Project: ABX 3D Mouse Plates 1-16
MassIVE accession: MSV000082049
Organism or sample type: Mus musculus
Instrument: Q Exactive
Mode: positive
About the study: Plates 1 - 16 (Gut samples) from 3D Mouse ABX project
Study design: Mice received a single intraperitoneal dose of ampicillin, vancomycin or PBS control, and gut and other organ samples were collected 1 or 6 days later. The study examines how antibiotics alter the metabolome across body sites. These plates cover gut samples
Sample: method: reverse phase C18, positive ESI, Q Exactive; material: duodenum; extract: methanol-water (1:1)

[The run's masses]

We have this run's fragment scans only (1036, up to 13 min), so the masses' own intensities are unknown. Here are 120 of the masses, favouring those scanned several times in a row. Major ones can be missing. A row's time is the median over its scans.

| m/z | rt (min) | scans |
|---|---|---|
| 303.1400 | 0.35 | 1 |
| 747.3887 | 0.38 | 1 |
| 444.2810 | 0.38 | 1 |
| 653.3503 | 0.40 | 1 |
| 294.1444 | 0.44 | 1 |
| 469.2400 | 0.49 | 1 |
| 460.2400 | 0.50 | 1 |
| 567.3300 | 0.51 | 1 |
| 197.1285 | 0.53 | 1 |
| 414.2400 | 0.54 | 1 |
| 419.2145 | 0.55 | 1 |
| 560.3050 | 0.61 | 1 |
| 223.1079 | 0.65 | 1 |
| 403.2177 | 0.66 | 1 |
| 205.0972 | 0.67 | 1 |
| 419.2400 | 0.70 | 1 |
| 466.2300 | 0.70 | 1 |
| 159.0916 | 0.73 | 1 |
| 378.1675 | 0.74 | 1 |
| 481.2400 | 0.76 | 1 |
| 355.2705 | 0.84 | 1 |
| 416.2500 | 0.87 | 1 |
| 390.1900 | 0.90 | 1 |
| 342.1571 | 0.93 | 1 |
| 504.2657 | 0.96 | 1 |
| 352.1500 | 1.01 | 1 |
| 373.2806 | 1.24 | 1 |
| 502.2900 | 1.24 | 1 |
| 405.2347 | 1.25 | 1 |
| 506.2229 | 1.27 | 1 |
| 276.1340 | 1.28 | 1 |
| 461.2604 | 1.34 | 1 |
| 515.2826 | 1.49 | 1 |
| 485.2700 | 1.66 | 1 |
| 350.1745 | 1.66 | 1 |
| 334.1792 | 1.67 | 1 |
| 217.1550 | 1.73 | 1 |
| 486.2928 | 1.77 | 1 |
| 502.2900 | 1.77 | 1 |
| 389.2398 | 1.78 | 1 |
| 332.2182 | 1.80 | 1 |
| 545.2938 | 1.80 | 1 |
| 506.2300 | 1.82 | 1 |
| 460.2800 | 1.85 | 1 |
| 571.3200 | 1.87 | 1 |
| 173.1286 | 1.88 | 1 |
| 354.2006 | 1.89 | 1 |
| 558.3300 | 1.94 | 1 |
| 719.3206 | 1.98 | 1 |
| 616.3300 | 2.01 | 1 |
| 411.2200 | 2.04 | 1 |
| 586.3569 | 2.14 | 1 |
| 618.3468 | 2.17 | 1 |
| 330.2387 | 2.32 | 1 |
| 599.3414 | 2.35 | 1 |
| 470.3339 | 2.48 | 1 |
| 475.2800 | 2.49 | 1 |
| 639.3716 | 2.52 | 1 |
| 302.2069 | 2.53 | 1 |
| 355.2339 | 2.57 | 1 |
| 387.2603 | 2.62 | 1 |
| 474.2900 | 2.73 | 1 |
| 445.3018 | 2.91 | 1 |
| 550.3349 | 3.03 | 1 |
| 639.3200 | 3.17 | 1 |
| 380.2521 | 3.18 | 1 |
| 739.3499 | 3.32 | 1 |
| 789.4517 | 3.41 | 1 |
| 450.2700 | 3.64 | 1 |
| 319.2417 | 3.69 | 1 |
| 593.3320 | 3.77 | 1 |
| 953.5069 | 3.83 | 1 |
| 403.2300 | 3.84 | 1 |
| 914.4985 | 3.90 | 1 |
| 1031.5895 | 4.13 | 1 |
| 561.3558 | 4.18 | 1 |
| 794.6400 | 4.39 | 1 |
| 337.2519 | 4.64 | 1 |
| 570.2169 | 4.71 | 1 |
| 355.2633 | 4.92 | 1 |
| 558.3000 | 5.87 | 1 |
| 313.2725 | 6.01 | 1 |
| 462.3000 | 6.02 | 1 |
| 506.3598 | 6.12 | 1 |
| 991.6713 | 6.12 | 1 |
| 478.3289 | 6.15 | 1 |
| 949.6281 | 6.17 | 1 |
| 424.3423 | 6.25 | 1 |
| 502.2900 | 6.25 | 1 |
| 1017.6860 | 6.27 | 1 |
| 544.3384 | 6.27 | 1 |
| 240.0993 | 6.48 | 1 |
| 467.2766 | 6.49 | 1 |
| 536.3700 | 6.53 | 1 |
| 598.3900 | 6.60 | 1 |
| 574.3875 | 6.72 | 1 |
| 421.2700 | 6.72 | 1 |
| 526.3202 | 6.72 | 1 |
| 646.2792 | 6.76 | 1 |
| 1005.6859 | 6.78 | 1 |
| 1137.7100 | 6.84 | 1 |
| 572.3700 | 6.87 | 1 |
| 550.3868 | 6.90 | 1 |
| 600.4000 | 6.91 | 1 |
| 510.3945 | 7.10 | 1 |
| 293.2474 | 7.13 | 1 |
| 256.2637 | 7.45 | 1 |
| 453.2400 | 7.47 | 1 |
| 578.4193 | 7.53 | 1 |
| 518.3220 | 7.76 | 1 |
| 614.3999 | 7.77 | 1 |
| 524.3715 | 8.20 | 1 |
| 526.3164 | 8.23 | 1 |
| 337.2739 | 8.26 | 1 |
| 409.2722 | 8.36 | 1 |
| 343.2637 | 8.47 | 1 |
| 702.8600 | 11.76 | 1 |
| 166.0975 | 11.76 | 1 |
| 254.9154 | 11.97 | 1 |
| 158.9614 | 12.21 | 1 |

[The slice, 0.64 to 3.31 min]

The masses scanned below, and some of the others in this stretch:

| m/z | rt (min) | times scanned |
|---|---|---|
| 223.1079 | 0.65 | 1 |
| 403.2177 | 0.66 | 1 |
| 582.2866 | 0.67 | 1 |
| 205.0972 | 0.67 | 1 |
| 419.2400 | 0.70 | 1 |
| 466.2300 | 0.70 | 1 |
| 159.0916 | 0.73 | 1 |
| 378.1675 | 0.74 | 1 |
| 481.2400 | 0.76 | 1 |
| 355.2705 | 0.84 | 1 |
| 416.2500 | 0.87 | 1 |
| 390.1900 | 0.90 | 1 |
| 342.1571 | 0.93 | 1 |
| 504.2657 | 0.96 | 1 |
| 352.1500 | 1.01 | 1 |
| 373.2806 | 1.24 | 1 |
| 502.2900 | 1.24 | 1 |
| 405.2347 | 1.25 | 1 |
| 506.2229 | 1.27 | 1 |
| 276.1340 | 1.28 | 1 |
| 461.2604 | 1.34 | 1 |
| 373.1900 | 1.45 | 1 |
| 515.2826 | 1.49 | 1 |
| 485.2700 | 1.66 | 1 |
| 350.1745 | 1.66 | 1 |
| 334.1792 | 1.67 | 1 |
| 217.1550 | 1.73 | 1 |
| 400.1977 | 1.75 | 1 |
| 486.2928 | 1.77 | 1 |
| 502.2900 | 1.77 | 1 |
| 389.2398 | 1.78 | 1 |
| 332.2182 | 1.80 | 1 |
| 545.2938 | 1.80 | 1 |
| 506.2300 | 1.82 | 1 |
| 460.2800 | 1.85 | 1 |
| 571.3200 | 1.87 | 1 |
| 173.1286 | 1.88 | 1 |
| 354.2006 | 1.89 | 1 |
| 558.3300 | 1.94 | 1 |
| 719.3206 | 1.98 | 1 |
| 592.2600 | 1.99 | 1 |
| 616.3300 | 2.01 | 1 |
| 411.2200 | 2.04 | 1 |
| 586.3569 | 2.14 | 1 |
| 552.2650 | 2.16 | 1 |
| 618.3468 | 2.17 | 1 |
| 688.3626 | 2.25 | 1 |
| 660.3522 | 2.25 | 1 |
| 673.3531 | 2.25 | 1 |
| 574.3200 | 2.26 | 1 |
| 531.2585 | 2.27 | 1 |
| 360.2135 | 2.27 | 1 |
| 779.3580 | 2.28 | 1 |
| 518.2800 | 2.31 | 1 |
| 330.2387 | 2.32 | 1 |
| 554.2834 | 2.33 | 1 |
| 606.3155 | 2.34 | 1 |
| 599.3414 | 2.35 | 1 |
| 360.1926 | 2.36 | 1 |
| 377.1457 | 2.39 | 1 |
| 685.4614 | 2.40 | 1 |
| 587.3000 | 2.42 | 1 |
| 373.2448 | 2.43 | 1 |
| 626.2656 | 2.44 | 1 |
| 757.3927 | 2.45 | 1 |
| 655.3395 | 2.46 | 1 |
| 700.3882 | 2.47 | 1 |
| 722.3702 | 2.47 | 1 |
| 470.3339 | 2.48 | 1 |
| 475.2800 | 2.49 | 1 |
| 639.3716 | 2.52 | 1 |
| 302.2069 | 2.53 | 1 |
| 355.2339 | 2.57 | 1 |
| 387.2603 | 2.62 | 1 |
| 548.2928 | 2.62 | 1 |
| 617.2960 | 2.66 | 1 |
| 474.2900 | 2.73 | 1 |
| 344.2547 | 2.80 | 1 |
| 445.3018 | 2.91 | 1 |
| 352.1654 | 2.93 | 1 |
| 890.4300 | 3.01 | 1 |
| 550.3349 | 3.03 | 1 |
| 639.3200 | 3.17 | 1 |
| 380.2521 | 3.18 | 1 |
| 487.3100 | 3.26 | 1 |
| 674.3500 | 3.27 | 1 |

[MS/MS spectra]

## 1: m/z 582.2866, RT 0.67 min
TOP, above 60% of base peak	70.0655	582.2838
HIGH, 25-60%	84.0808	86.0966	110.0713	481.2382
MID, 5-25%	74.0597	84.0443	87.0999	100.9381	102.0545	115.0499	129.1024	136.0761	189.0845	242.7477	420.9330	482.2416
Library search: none. Formula candidates: C37H36N5O2+, score 0.08. Low-mass fragments fit 136.0761 C8H10NO+, 115.0499 C4H7N2O2+, 110.0713 C5H8N3+, 102.0545 C4H8NO2+, 86.0966 C5H12N+, 84.0808 C5H10N+, 84.0443 C4H6NO+, 74.0597 C3H8NO+, 70.0655 C4H8N+. Possible markers: 136.0761 (tyrosine immonium), 110.0713 (histidine immonium), 86.0966 (leucine or isoleucine immonium).

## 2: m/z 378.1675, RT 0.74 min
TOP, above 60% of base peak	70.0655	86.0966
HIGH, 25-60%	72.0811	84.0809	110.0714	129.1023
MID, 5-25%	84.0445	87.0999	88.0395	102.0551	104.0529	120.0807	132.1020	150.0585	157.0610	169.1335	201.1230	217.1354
Best ion formula, uncertain: C15H28N3O6S+. Confidence 0.69.
Peak formulas, by exact mass:
- m/z 201.1230 C9H17N2O3+
- m/z 169.1335 C9H17N2O+
- m/z 157.0610 C6H9N2O3+
- m/z 150.0585 C5H12NO2S+
- m/z 132.1020 C6H14NO2+
- m/z 120.0807 C8H10N+
- m/z 110.0714 C5H8N3+
- m/z 104.0529 C4H10NS+
- m/z 102.0551 C4H8NO2+
- m/z 88.0395 C3H6NO2+
- m/z 86.0966 C5H12N+
- m/z 84.0809 C5H10N+
- m/z 84.0445 C4H6NO+
- m/z 72.0811 C4H10N+
- m/z 70.0655 C4H8N+

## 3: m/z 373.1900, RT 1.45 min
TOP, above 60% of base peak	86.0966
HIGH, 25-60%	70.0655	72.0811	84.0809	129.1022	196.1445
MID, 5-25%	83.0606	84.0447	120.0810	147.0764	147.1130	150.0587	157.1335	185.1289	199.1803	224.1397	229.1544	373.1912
Best ion formula, uncertain: C16H29N4O4S+. This ion alone may not settle the call. Confidence 0.82.
Peak formulas, by exact mass:
- m/z 373.1912 precursor
- m/z 229.1544 C11H21N2O3+
- m/z 224.1397 C11H18N3O2+
- m/z 199.1803 C11H23N2O+
- m/z 196.1445 C10H18N3O+
- m/z 185.1289 C9H17N2O2+
- m/z 157.1335 C8H17N2O+
- m/z 150.0587 C5H12NO2S+
- m/z 147.1130 C6H15N2O2+
- m/z 147.0764 C5H11N2O3+
- m/z 120.0810 C8H10N+
- m/z 86.0966 C5H12N+
- m/z 84.0809 C5H10N+
- m/z 84.0447 C4H6NO+
- m/z 83.0606 C4H7N2+
- m/z 72.0811 C4H10N+
- m/z 70.0655 C4H8N+

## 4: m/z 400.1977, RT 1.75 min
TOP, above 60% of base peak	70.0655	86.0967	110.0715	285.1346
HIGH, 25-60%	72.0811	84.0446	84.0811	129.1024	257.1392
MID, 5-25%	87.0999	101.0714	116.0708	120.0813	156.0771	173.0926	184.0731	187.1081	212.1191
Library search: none. Formula candidates: C20H26N5O4+, score 0.28. Low-mass fragments fit 120.0813 C8H10N+, 116.0708 C5H10NO2+, 110.0715 C5H8N3+, 101.0714 C4H9N2O+, 86.0967 C5H12N+, 84.0811 C5H10N+, 84.0446 C4H6NO+, 72.0811 C4H10N+, 70.0655 C4H8N+. Possible markers: 110.0715 (histidine immonium), 84.0811 (lysine or pipecolate immonium), 84.0446 (glutamate or glutamine fragment).

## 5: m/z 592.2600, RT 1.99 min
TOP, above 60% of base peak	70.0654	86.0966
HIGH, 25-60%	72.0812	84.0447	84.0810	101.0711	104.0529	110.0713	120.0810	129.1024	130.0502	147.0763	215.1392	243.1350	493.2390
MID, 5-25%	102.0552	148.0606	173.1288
Best ion formula, uncertain: C25H39N5NaO10+. This ion alone may not settle the call. Confidence 0.70.
Peak formulas, by exact mass:
- m/z 215.1392 C10H19N2O3+
- m/z 173.1288 C8H17N2O2+
- m/z 148.0606 C5H10NO4+
- m/z 147.0763 C5H11N2O3+
- m/z 130.0502 C5H8NO3+
- m/z 120.0810 C8H10N+
- m/z 110.0713 C5H8N3+
- m/z 102.0552 C4H8NO2+
- m/z 101.0711 C4H9N2O+
- m/z 86.0966 C5H12N+
- m/z 84.0810 C5H10N+
- m/z 84.0447 C4H6NO+
- m/z 72.0812 C4H10N+
- m/z 70.0654 C4H8N+

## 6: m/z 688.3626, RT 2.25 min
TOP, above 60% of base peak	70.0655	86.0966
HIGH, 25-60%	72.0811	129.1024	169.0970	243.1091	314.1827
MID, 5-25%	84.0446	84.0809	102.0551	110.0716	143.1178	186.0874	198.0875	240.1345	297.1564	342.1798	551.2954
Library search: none. Formula: undetermined. Low-mass fragments fit 102.0551 C4H8NO2+, 86.0966 C5H12N+, 84.0809 C5H10N+, 84.0446 C4H6NO+, 72.0811 C4H10N+, 70.0655 C4H8N+. Possible markers: 86.0966 (leucine or isoleucine immonium), 84.0809 (lysine or pipecolate immonium), 84.0446 (glutamate or glutamine fragment).

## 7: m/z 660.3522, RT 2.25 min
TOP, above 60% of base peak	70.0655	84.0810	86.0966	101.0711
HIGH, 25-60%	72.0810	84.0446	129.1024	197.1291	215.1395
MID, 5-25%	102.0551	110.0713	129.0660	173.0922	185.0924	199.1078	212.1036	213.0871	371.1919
Likely formula C28H49N7O11 ([M+H]+, ion C28H50N7O11+). A better scan would help confirm this. Confidence 0.78.
Peak formulas, by exact mass:
- m/z 215.1395 C10H19N2O3+
- m/z 213.0871 C9H13N2O4+
- m/z 212.1036 C9H14N3O3+
- m/z 199.1078 C9H15N2O3+
- m/z 197.1291 C10H17N2O2+
- m/z 185.0924 C8H13N2O3+
- m/z 173.0922 C7H13N2O3+
- m/z 129.0660 C5H9N2O2+
- m/z 110.0713 C5H8N3+
- m/z 102.0551 C4H8NO2+
- m/z 101.0711 C4H9N2O+
- m/z 86.0966 C5H12N+
- m/z 84.0810 C5H10N+
- m/z 84.0446 C4H6NO+
- m/z 72.0810 C4H10N+
- m/z 70.0655 C4H8N+

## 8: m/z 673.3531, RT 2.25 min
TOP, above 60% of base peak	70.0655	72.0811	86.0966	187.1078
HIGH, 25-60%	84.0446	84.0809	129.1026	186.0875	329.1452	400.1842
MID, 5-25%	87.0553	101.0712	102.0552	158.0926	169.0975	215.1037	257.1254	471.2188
Best ion formula, uncertain: C28H49N8O11+. A better scan would help confirm this. Confidence 0.55.
Peak formulas, by exact mass:
- m/z 471.2188 C19H31N6O8+
- m/z 400.1842 C16H26N5O7+
- m/z 187.1078 C8H15N2O3+
- m/z 186.0875 C7H12N3O3+
- m/z 169.0975 C8H13N2O2+
- m/z 158.0926 C6H12N3O2+
- m/z 102.0552 C4H8NO2+
- m/z 101.0712 C4H9N2O+
- m/z 87.0553 C3H7N2O+
- m/z 86.0966 C5H12N+
- m/z 84.0809 C5H10N+
- m/z 84.0446 C4H6NO+
- m/z 72.0811 C4H10N+
- m/z 70.0655 C4H8N+

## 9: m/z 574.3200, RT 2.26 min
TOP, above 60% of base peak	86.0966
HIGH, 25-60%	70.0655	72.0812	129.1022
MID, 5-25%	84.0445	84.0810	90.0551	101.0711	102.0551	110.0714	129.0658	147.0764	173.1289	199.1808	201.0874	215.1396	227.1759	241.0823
Best ion formula, uncertain: C24H44N7O9+. This ion alone may not settle the call. Confidence 0.89.
Peak formulas, by exact mass:
- m/z 227.1759 C12H23N2O2+
- m/z 215.1396 C10H19N2O3+
- m/z 201.0874 C8H13N2O4+
- m/z 199.1808 C11H23N2O+
- m/z 173.1289 C8H17N2O2+
- m/z 147.0764 C5H11N2O3+
- m/z 129.0658 C5H9N2O2+
- m/z 110.0714 C5H8N3+
- m/z 102.0551 C4H8NO2+
- m/z 101.0711 C4H9N2O+
- m/z 90.0551 C3H8NO2+
- m/z 86.0966 C5H12N+
- m/z 84.0810 C5H10N+
- m/z 84.0445 C4H6NO+
- m/z 72.0812 C4H10N+
- m/z 70.0655 C4H8N+

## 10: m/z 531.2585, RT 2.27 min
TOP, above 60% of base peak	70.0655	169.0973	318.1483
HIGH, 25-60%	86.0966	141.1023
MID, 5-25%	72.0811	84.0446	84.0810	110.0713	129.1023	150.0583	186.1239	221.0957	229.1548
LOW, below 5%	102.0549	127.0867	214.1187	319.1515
Best ion formula, uncertain: C22H39N6O7S+. Confidence 0.70.
Ranked candidates for C22H38N6O7S [M+H]+:
- CSCCC(NC(=O)C(C)NC(=O)C1CCCN1C(=O)C(NC(=O)C(N)CC(N)=O)C(C)C)C(=O)O (in silico) (0.17)
- other (0.83)
Peak formulas, by exact mass:
- m/z 229.1548 C11H21N2O3+
- m/z 214.1187 C9H16N3O3+
- m/z 186.1239 C8H16N3O2+
- m/z 169.0973 C8H13N2O2+
- m/z 150.0583 C5H12NO2S+
- m/z 141.1023 C7H13N2O+
- m/z 127.0867 C6H11N2O+
- m/z 110.0713 C5H8N3+
- m/z 102.0549 C4H8NO2+
- m/z 86.0966 C5H12N+
- m/z 84.0810 C5H10N+
- m/z 84.0446 C4H6NO+
- m/z 72.0811 C4H10N+
- m/z 70.0655 C4H8N+

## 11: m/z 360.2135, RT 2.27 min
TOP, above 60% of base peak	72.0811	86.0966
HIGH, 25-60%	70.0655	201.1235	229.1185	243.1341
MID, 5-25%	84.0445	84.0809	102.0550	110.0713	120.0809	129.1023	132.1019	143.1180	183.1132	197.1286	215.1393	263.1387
Likely formula C16H29N3O6 ([M+H]+, ion C16H30N3O6+). A better scan would help confirm this. Confidence 0.88.
Peak formulas, by exact mass:
- m/z 263.1387 C14H19N2O3+
- m/z 243.1341 C11H19N2O4+
- m/z 229.1185 C10H17N2O4+
- m/z 215.1393 C10H19N2O3+
- m/z 201.1235 C9H17N2O3+
- m/z 197.1286 C10H17N2O2+
- m/z 183.1132 C9H15N2O2+
- m/z 143.1180 C7H15N2O+
- m/z 132.1019 C6H14NO2+
- m/z 120.0809 C8H10N+
- m/z 110.0713 C5H8N3+
- m/z 102.0550 C4H8NO2+
- m/z 86.0966 C5H12N+
- m/z 84.0809 C5H10N+
- m/z 84.0445 C4H6NO+
- m/z 72.0811 C4H10N+
- m/z 70.0655 C4H8N+

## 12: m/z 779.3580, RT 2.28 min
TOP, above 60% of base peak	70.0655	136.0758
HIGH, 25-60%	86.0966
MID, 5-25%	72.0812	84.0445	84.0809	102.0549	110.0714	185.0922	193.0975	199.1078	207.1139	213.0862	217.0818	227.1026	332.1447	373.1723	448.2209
Likely formula C34H50N8O13 ([M+H]+, ion C34H51N8O13+). Confidence 0.76. Class: Polypeptides.
Peak formulas, by exact mass:
- m/z 227.1026 C10H15N2O4+
- m/z 217.0818 C8H13N2O5+
- m/z 207.1139 C11H15N2O2+
- m/z 199.1078 C9H15N2O3+
- m/z 193.0975 C10H13N2O2+
- m/z 185.0922 C8H13N2O3+
- m/z 136.0758 C8H10NO+
- m/z 110.0714 C5H8N3+
- m/z 102.0549 C4H8NO2+
- m/z 86.0966 C5H12N+
- m/z 84.0809 C5H10N+
- m/z 84.0445 C4H6NO+
- m/z 72.0812 C4H10N+
- m/z 70.0655 C4H8N+

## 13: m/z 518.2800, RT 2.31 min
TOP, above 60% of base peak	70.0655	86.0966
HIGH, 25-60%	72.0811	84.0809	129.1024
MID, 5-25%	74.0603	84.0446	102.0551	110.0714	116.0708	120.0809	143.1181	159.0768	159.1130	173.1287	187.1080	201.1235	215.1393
Best ion formula, uncertain: C22H40N5O9+. A better scan would help confirm this. Confidence 0.70.
Peak formulas, by exact mass:
- m/z 215.1393 C10H19N2O3+
- m/z 201.1235 C9H17N2O3+
- m/z 187.1080 C8H15N2O3+
- m/z 173.1287 C8H17N2O2+
- m/z 159.1130 C7H15N2O2+
- m/z 159.0768 C6H11N2O3+
- m/z 143.1181 C7H15N2O+
- m/z 120.0809 C8H10N+
- m/z 116.0708 C5H10NO2+
- m/z 110.0714 C5H8N3+
- m/z 102.0551 C4H8NO2+
- m/z 86.0966 C5H12N+
- m/z 84.0809 C5H10N+
- m/z 84.0446 C4H6NO+
- m/z 74.0603 C3H8NO+
- m/z 72.0811 C4H10N+
- m/z 70.0655 C4H8N+

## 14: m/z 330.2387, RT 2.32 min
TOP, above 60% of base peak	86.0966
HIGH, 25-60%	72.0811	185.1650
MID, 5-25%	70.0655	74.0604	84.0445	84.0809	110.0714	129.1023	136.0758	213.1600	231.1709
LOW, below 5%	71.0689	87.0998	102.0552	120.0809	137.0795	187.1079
Likely formula C16H31N3O4 ([M+H]+, ion C16H32N3O4+). Confidence 0.98.
Ranked candidates for C16H31N3O4 [M+H]+:
- Leu-Val-Val, CC(C)CC(N)C(=O)NC(C(=O)NC(C(=O)O)C(C)C)C(C)C (0.11)
- Ile-Val-Val, CCC(C)C(N)C(=O)NC(C(=O)NC(C(=O)O)C(C)C)C(C)C (0.05)
- Val-Ile-Val, CCC(C)C(NC(=O)C(N)C(C)C)C(=O)NC(C(=O)O)C(C)C (0.05)
- Val-Leu-Val, CC(C)CC(NC(=O)C(N)C(C)C)C(=O)NC(C(=O)O)C(C)C (0.03)
- other (0.76)
Peak formulas, by exact mass:
- m/z 231.1709 C11H23N2O3+
- m/z 213.1600 C11H21N2O2+
- m/z 185.1650 C10H21N2O+
- m/z 136.0758 C8H10NO+
- m/z 120.0809 C8H10N+
- m/z 110.0714 C5H8N3+
- m/z 86.0966 C5H12N+
- m/z 84.0809 C5H10N+
- m/z 84.0445 C4H6NO+
- m/z 74.0604 C3H8NO+
- m/z 72.0811 C4H10N+
- m/z 70.0655 C4H8N+

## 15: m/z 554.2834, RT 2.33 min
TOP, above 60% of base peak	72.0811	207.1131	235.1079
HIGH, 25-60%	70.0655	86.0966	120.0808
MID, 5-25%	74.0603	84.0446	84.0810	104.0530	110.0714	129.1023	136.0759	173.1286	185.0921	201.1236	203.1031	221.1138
Best ion formula, uncertain: C25H40N5O9+. Confidence 0.58.
Peak formulas, by exact mass:
- m/z 235.1079 C12H15N2O3+
- m/z 221.1138 C8H17N2O5+
- m/z 207.1131 C11H15N2O2+
- m/z 203.1031 C8H15N2O4+
- m/z 201.1236 C9H17N2O3+
- m/z 185.0921 C8H13N2O3+
- m/z 173.1286 C8H17N2O2+
- m/z 136.0759 C8H10NO+
- m/z 120.0808 C8H10N+
- m/z 110.0714 C5H8N3+
- m/z 86.0966 C5H12N+
- m/z 84.0810 C5H10N+
- m/z 84.0446 C4H6NO+
- m/z 74.0603 C3H8NO+
- m/z 72.0811 C4H10N+
- m/z 70.0655 C4H8N+

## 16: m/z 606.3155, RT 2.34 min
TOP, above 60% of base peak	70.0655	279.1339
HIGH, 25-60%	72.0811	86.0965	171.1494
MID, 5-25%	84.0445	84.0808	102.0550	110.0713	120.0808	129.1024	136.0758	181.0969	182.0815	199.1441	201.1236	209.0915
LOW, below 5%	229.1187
Best ion formula, uncertain: C29H44N5O9+. Confidence 0.69.
Ranked candidates for C29H43N5O9 [M+H]+:
- CC(C)C(N)C(=O)NC(C(=O)NC(CCC(=O)O)C(=O)N1CCCC1C(=O)NC(Cc1ccc(O)cc1)C(=O)O)C(C)C (in silico) (0.11)
- other (0.89)
Peak formulas, by exact mass:
- m/z 279.1339 C14H19N2O4+
- m/z 229.1187 C10H17N2O4+
- m/z 209.0915 C10H13N2O3+
- m/z 201.1236 C9H17N2O3+
- m/z 199.1441 C10H19N2O2+
- m/z 182.0815 C9H12NO3+
- m/z 181.0969 C9H13N2O2+
- m/z 171.1494 C9H19N2O+
- m/z 136.0758 C8H10NO+
- m/z 120.0808 C8H10N+
- m/z 110.0713 C5H8N3+
- m/z 102.0550 C4H8NO2+
- m/z 86.0965 C5H12N+
- m/z 84.0808 C5H10N+
- m/z 84.0445 C4H6NO+
- m/z 72.0811 C4H10N+
- m/z 70.0655 C4H8N+

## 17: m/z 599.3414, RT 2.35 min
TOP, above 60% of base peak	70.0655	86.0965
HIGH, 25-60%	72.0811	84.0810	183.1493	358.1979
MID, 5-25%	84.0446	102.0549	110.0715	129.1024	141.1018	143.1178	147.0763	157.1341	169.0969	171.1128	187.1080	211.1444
Best ion formula, uncertain: C27H47N6O9+. Confidence 0.67.
Peak formulas, by exact mass:
- m/z 358.1979 C16H28N3O6+
- m/z 211.1444 C11H19N2O2+
- m/z 187.1080 C8H15N2O3+
- m/z 183.1493 C10H19N2O+
- m/z 171.1128 C8H15N2O2+
- m/z 169.0969 C8H13N2O2+
- m/z 157.1341 C8H17N2O+
- m/z 147.0763 C5H11N2O3+
- m/z 143.1178 C7H15N2O+
- m/z 141.1018 C7H13N2O+
- m/z 110.0715 C5H8N3+
- m/z 102.0549 C4H8NO2+
- m/z 86.0965 C5H12N+
- m/z 84.0810 C5H10N+
- m/z 84.0446 C4H6NO+
- m/z 72.0811 C4H10N+
- m/z 70.0655 C4H8N+

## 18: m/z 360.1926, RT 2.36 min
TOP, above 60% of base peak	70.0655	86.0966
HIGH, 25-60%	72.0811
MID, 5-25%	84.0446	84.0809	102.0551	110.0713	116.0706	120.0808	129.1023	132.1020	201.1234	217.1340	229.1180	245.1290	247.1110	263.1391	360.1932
Likely formula C19H25N3O4 ([M+H]+, ion C19H26N3O4+). Confidence 0.88.
Ranked candidates for C19H25N3O4 [M+H]+:
- Pro-Phe-Pro, O=C(NC(Cc1ccccc1)C(=O)N1CCCC1C(=O)O)C1CCCN1 (0.49)
- Phe-Pro-Pro, NC(Cc1ccccc1)C(=O)N1CCCC1C(=O)N1CCCC1C(=O)O (0.06)
- other (0.45)
Peak formulas, by exact mass:
- m/z 360.1932 precursor
- m/z 263.1391 C14H19N2O3+
- m/z 247.1110 C18H15O+
- m/z 245.1290 C14H17N2O2+
- m/z 229.1180 C10H17N2O4+
- m/z 217.1340 C13H17N2O+
- m/z 201.1234 C9H17N2O3+
- m/z 132.1020 C6H14NO2+
- m/z 120.0808 C8H10N+
- m/z 116.0706 C5H10NO2+
- m/z 110.0713 C5H8N3+
- m/z 102.0551 C4H8NO2+
- m/z 86.0966 C5H12N+
- m/z 84.0809 C5H10N+
- m/z 84.0446 C4H6NO+
- m/z 72.0811 C4H10N+
- m/z 70.0655 C4H8N+

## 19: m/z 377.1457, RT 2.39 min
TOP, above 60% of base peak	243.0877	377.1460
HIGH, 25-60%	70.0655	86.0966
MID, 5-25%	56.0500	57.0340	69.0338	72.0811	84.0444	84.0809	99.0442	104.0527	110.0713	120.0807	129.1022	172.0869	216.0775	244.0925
Likely Riboflavin, Cc1cc2nc3c(=O)[nH]c(=O)nc-3n(CC(O)C(O)C(O)CO)c2cc1C (C17H20N4O6, [M+H]+). Confidence 0.87. Class: Pteridines and derivatives.
Ranked candidates for C17H20N4O6 [M+H]+:
- Riboflavin, Cc1cc2nc3c(=O)[nH]c(=O)nc-3n(CC(O)C(O)C(O)CO)c2cc1C (0.87)
- other (0.13)
Peak formulas, by exact mass:
- m/z 377.1460 precursor
- m/z 216.0775 C11H10N3O2+
- m/z 172.0869 C10H10N3+
- m/z 120.0807 C8H10N+
- m/z 110.0713 C5H8N3+
- m/z 99.0442 C5H7O2+
- m/z 86.0966 C5H12N+
- m/z 84.0809 C5H10N+
- m/z 84.0444 C4H6NO+
- m/z 72.0811 C4H10N+
- m/z 70.0655 C4H8N+
- m/z 69.0338 C4H5O+
- m/z 57.0340 C3H5O+
- m/z 56.0500 C3H6N+

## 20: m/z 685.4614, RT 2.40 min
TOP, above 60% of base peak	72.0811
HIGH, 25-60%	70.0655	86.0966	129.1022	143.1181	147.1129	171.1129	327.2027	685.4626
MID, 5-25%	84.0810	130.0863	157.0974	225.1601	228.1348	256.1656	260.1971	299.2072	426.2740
Likely formula C32H60N8O8 ([M+H]+, ion C32H61N8O8+). Confidence 0.82.
Peak formulas, by exact mass:
- m/z 685.4626 precursor
- m/z 299.2072 C14H27N4O3+
- m/z 260.1971 C12H26N3O3+
- m/z 256.1656 C12H22N3O3+
- m/z 228.1348 C10H18N3O3+
- m/z 225.1601 C12H21N2O2+
- m/z 171.1129 C8H15N2O2+
- m/z 157.0974 C7H13N2O2+
- m/z 147.1129 C6H15N2O2+
- m/z 143.1181 C7H15N2O+
- m/z 130.0863 C6H12NO2+
- m/z 86.0966 C5H12N+
- m/z 84.0810 C5H10N+
- m/z 72.0811 C4H10N+
- m/z 70.0655 C4H8N+

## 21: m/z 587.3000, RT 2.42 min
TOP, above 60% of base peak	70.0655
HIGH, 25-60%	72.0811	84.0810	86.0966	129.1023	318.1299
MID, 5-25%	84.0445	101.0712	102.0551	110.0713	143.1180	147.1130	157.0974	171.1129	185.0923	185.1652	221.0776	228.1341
Likely formula C25H42N6O10 ([M+H]+, ion C25H43N6O10+). A better scan would help confirm this. Confidence 0.79.
Peak formulas, by exact mass:
- m/z 318.1299 C12H20N3O7+
- m/z 228.1341 C10H18N3O3+
- m/z 185.1652 C10H21N2O+
- m/z 185.0923 C8H13N2O3+
- m/z 171.1129 C8H15N2O2+
- m/z 157.0974 C7H13N2O2+
- m/z 147.1130 C6H15N2O2+
- m/z 143.1180 C7H15N2O+
- m/z 110.0713 C5H8N3+
- m/z 102.0551 C4H8NO2+
- m/z 101.0712 C4H9N2O+
- m/z 86.0966 C5H12N+
- m/z 84.0810 C5H10N+
- m/z 84.0445 C4H6NO+
- m/z 72.0811 C4H10N+
- m/z 70.0655 C4H8N+

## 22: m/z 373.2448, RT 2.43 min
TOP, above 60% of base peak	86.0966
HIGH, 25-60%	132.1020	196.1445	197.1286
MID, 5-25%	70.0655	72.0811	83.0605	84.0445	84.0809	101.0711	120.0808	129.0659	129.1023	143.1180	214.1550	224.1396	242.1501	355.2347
Likely formula C17H32N4O5 ([M+H]+, ion C17H33N4O5+). Confidence 0.99.
Ranked candidates for C17H32N4O5 [M+H]+:
- Gln-Ile-Leu, CCC(C)C(NC(=O)C(N)CCC(N)=O)C(=O)NC(CC(C)C)C(=O)O (0.08)
- Gln-Leu-Ile, CCC(C)C(NC(=O)C(CC(C)C)NC(=O)C(N)CCC(N)=O)C(=O)O (0.05)
- Gln-Leu-Leu, CC(C)CC(NC(=O)C(CC(C)C)NC(=O)C(N)CCC(N)=O)C(=O)O (0.05)
- other (0.82)
Peak formulas, by exact mass:
- m/z 355.2347 C17H31N4O4+
- m/z 242.1501 C11H20N3O3+
- m/z 224.1396 C11H18N3O2+
- m/z 214.1550 C10H20N3O2+
- m/z 197.1286 C10H17N2O2+
- m/z 196.1445 C10H18N3O+
- m/z 143.1180 C7H15N2O+
- m/z 132.1020 C6H14NO2+
- m/z 129.0659 C5H9N2O2+
- m/z 120.0808 C8H10N+
- m/z 101.0711 C4H9N2O+
- m/z 86.0966 C5H12N+
- m/z 84.0809 C5H10N+
- m/z 84.0445 C4H6NO+
- m/z 83.0605 C4H7N2+
- m/z 72.0811 C4H10N+
- m/z 70.0655 C4H8N+

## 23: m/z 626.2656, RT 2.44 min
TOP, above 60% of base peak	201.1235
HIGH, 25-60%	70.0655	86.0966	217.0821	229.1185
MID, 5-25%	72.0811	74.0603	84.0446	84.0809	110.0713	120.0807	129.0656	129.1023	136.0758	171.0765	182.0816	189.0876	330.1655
Tentatively CC(C)CC(NC(=O)C(N)CC(=O)O)C(=O)NC(C(=O)NC(CC(=O)O)C(=O)NC(Cc1ccc(O)cc1)C(=O)O)C(C)O or a related isomer (C27H39N5O12, [M+H]+). Confidence 0.52. Class: Polypeptides.
Peak formulas, by exact mass:
- m/z 330.1655 C14H24N3O6+
- m/z 229.1185 C10H17N2O4+
- m/z 217.0821 C8H13N2O5+
- m/z 201.1235 C9H17N2O3+
- m/z 189.0876 C7H13N2O4+
- m/z 182.0816 C9H12NO3+
- m/z 171.0765 C7H11N2O3+
- m/z 136.0758 C8H10NO+
- m/z 129.0656 C5H9N2O2+
- m/z 120.0807 C8H10N+
- m/z 110.0713 C5H8N3+
- m/z 86.0966 C5H12N+
- m/z 84.0809 C5H10N+
- m/z 84.0446 C4H6NO+
- m/z 74.0603 C3H8NO+
- m/z 72.0811 C4H10N+
- m/z 70.0655 C4H8N+

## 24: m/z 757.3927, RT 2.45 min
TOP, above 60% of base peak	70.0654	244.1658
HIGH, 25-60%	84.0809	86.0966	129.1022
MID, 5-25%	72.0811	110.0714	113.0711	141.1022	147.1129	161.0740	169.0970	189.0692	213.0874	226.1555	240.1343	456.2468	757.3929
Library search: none. Formula: undetermined. Low-mass fragments fit 147.1129 C6H15N2O2+, 113.0711 C5H9N2O+, 110.0714 C5H8N3+, 86.0966 C5H12N+, 84.0809 C5H10N+, 72.0811 C4H10N+, 70.0654 C4H8N+. Possible markers: 86.0966 (leucine or isoleucine immonium), 84.0809 (lysine or pipecolate immonium), 70.0654 (proline immonium).

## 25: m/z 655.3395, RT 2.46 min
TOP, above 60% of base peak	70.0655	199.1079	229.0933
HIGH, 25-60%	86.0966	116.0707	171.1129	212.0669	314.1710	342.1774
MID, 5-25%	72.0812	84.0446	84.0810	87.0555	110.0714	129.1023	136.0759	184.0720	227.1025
Best ion formula, uncertain: C28H47N8O10+. Confidence 0.75. Class: Polypeptides.
Peak formulas, by exact mass:
- m/z 314.1710 C14H24N3O5+
- m/z 229.0933 C8H13N4O4+
- m/z 227.1025 C10H15N2O4+
- m/z 212.0669 C8H10N3O4+
- m/z 199.1079 C9H15N2O3+
- m/z 171.1129 C8H15N2O2+
- m/z 136.0759 C8H10NO+
- m/z 116.0707 C5H10NO2+
- m/z 110.0714 C5H8N3+
- m/z 87.0555 C3H7N2O+
- m/z 86.0966 C5H12N+
- m/z 84.0810 C5H10N+
- m/z 84.0446 C4H6NO+
- m/z 72.0812 C4H10N+
- m/z 70.0655 C4H8N+

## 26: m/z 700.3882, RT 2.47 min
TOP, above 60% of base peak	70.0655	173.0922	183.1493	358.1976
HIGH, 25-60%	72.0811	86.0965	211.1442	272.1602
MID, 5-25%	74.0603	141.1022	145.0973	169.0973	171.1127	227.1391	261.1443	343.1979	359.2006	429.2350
Likely formula C31H53N7O11 ([M+H]+, ion C31H54N7O11+). Confidence 0.79.
Ranked candidates for C31H53N7O11 [M+H]+:
- CC(C)CC(NC(=O)C1CCCN1C(=O)C(C)NC(=O)C(NC(=O)C(C)NC(=O)C(N)C(C)O)C(C)C)C(=O)NC(CCC(=O)O)C(=O)O (in silico) (0.13)
- other (0.87)
Peak formulas, by exact mass:
- m/z 272.1602 C12H22N3O4+
- m/z 261.1443 C11H21N2O5+
- m/z 227.1391 C11H19N2O3+
- m/z 211.1442 C11H19N2O2+
- m/z 183.1493 C10H19N2O+
- m/z 173.0922 C7H13N2O3+
- m/z 171.1127 C8H15N2O2+
- m/z 169.0973 C8H13N2O2+
- m/z 145.0973 C6H13N2O2+
- m/z 141.1022 C7H13N2O+
- m/z 86.0965 C5H12N+
- m/z 74.0603 C3H8NO+
- m/z 72.0811 C4H10N+
- m/z 70.0655 C4H8N+

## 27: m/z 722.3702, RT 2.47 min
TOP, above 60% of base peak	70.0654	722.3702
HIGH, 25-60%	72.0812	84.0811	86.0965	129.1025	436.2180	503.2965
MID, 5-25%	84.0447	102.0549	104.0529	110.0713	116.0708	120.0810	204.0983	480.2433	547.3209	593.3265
Appears at about the same time as scan 26, and together they fit one molecule, C31H53N7O11, as [M+H]+ there and [M+Na]+ here. So this ion is probably C31H53N7NaO11+.
Peak formulas, by exact mass:
- m/z 722.3702 precursor
- m/z 593.3265 C26H46N6NaO8+
- m/z 204.0983 C7H14N3O4+
- m/z 120.0810 C8H10N+
- m/z 116.0708 C5H10NO2+
- m/z 110.0713 C5H8N3+
- m/z 102.0549 C4H8NO2+
- m/z 86.0965 C5H12N+
- m/z 84.0811 C5H10N+
- m/z 84.0447 C4H6NO+
- m/z 72.0812 C4H10N+
- m/z 70.0654 C4H8N+

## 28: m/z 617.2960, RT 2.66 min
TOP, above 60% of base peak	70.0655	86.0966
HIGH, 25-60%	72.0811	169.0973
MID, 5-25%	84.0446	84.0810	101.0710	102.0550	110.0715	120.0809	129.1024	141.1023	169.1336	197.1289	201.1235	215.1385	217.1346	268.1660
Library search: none. Formula: undetermined. Low-mass fragments fit 169.0973 C8H13N2O2+, 141.1023 C7H13N2O+, 120.0809 C8H10N+, 102.0550 C4H8NO2+, 101.0710 C4H9N2O+, 86.0966 C5H12N+, 84.0810 C5H10N+, 84.0446 C4H6NO+, 72.0811 C4H10N+, 70.0655 C4H8N+. Possible markers: 86.0966 (leucine or isoleucine immonium), 84.0446 (glutamate or glutamine fragment), 70.0655 (proline immonium).

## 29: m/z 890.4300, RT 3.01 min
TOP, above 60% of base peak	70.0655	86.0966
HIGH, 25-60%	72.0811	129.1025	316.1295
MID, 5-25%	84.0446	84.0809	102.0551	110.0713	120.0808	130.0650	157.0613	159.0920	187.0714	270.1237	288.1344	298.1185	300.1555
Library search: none. Formula: undetermined. Low-mass fragments fit 159.0920 C10H11N2+, 130.0650 C9H8N+, 120.0808 C8H10N+, 110.0713 C5H8N3+, 102.0551 C4H8NO2+, 86.0966 C5H12N+, 84.0809 C5H10N+, 84.0446 C4H6NO+, 72.0811 C4H10N+, 70.0655 C4H8N+. Possible markers: 159.0920 (tryptophan immonium), 130.0650 (indole methylene), 120.0808 (phenylalanine immonium).

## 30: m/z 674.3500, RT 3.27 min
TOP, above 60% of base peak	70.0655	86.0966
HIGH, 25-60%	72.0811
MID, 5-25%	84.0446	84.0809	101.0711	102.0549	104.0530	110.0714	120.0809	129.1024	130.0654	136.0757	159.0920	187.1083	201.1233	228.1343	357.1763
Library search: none. Formula: undetermined. Low-mass fragments fit 159.0920 C10H11N2+, 136.0757 C8H10NO+, 130.0654 C9H8N+, 120.0809 C8H10N+, 110.0714 C5H8N3+, 102.0549 C4H8NO2+, 101.0711 C4H9N2O+, 86.0966 C5H12N+, 84.0809 C5H10N+, 84.0446 C4H6NO+, 72.0811 C4H10N+, 70.0655 C4H8N+. Possible markers: 159.0920 (tryptophan immonium), 120.0809 (phenylalanine immonium), 86.0966 (leucine or isoleucine immonium).

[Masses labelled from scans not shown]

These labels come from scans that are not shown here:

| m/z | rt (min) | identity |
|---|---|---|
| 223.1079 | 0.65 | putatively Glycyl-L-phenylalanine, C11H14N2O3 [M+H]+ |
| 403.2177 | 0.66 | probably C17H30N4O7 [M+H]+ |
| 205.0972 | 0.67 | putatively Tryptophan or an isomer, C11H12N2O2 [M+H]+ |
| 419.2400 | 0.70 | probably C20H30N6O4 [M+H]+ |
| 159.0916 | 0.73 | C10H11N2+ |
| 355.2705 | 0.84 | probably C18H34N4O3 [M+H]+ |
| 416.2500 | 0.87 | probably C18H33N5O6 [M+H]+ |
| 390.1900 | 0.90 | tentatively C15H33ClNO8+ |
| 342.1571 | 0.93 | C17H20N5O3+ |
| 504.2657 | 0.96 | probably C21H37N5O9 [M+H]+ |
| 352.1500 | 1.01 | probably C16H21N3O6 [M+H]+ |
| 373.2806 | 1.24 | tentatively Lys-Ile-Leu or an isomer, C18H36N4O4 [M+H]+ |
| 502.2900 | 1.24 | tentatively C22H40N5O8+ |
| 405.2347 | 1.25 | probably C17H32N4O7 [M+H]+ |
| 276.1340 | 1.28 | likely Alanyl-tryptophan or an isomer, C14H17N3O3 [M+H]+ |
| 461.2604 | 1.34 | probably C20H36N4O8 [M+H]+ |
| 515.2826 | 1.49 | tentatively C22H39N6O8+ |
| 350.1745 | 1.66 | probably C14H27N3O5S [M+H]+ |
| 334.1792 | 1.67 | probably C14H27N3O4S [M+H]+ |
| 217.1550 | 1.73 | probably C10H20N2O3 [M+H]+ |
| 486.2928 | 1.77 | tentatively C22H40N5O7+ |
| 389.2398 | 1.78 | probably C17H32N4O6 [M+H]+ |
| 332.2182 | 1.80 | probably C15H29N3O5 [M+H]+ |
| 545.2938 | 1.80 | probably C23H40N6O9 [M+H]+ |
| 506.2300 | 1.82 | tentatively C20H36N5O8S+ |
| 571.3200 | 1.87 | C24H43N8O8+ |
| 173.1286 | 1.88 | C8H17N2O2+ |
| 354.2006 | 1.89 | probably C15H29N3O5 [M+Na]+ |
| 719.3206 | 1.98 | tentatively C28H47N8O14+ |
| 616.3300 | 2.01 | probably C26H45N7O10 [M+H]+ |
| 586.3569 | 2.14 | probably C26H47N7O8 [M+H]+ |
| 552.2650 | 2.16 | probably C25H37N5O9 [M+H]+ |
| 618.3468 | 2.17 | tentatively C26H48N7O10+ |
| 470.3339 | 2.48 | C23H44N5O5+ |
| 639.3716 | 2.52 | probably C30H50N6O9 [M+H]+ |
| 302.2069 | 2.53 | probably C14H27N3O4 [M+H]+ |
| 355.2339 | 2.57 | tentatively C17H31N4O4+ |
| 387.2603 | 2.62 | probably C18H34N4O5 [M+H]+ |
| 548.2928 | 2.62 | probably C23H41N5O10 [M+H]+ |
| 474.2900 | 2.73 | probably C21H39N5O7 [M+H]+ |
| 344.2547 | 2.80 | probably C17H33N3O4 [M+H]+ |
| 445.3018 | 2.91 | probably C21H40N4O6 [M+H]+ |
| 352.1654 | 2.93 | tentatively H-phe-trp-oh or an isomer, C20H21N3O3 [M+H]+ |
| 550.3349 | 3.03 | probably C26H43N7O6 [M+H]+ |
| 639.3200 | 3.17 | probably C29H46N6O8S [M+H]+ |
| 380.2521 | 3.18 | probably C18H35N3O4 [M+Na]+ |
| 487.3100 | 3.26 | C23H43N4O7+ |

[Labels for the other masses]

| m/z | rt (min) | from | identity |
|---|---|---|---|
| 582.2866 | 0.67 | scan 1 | unknown |
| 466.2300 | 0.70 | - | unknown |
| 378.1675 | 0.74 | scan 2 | tentatively C15H28N3O6S+ |
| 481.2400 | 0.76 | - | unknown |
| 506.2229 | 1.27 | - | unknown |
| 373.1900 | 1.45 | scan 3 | tentatively C16H29N4O4S+ |
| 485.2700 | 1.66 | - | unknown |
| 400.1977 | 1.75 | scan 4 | unknown |
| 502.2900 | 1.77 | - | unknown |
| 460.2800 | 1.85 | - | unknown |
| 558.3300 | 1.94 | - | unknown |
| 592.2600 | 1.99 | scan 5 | tentatively C25H39N5NaO10+ |
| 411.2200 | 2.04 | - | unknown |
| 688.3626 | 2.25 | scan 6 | unknown |
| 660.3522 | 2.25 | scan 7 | probably C28H49N7O11 [M+H]+ |
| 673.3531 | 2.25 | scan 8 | tentatively C28H49N8O11+ |
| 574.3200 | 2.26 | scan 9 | tentatively C24H44N7O9+ |
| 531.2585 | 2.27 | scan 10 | tentatively C22H39N6O7S+ |
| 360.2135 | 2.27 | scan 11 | probably C16H29N3O6 [M+H]+ |
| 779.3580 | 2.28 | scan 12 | probably C34H50N8O13 [M+H]+ |
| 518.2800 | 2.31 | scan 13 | tentatively C22H40N5O9+ |
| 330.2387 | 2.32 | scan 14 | probably C16H31N3O4 [M+H]+ |
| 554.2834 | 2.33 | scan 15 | tentatively C25H40N5O9+ |
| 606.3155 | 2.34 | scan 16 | tentatively C29H44N5O9+ |
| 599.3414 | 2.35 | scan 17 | tentatively C27H47N6O9+ |
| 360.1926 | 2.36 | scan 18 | probably C19H25N3O4 [M+H]+ |
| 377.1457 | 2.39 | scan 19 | likely Riboflavin, C17H20N4O6 [M+H]+ |
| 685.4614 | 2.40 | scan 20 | probably C32H60N8O8 [M+H]+ |
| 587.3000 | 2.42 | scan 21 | probably C25H42N6O10 [M+H]+ |
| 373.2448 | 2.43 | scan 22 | probably C17H32N4O5 [M+H]+ |
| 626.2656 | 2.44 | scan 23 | tentatively CC(C)CC(NC(=O)C(N)CC(=O)O)C(=O)NC(C(=O)NC(CC(=O)O)C(=O)NC(Cc1ccc(O)cc1)C(=O)O)C(C)O or an isomer, C27H39N5O12 [M+H]+ |
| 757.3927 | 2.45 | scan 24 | unknown |
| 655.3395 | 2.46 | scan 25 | tentatively C28H47N8O10+ |
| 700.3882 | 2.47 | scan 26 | probably C31H53N7O11 [M+H]+ |
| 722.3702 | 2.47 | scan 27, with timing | probably [M+Na]+ of the molecule that gives 700.3882 (C31H53N7O11) |
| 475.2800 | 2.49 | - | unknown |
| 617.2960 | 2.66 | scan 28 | unknown |
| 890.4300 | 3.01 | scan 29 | unknown |
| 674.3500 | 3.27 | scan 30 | unknown |

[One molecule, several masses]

- At 2.47 min, 2 masses probably come from one molecule, C31H53N7O11: 700.3882 [M+H]+ and 722.3702 [M+Na]+.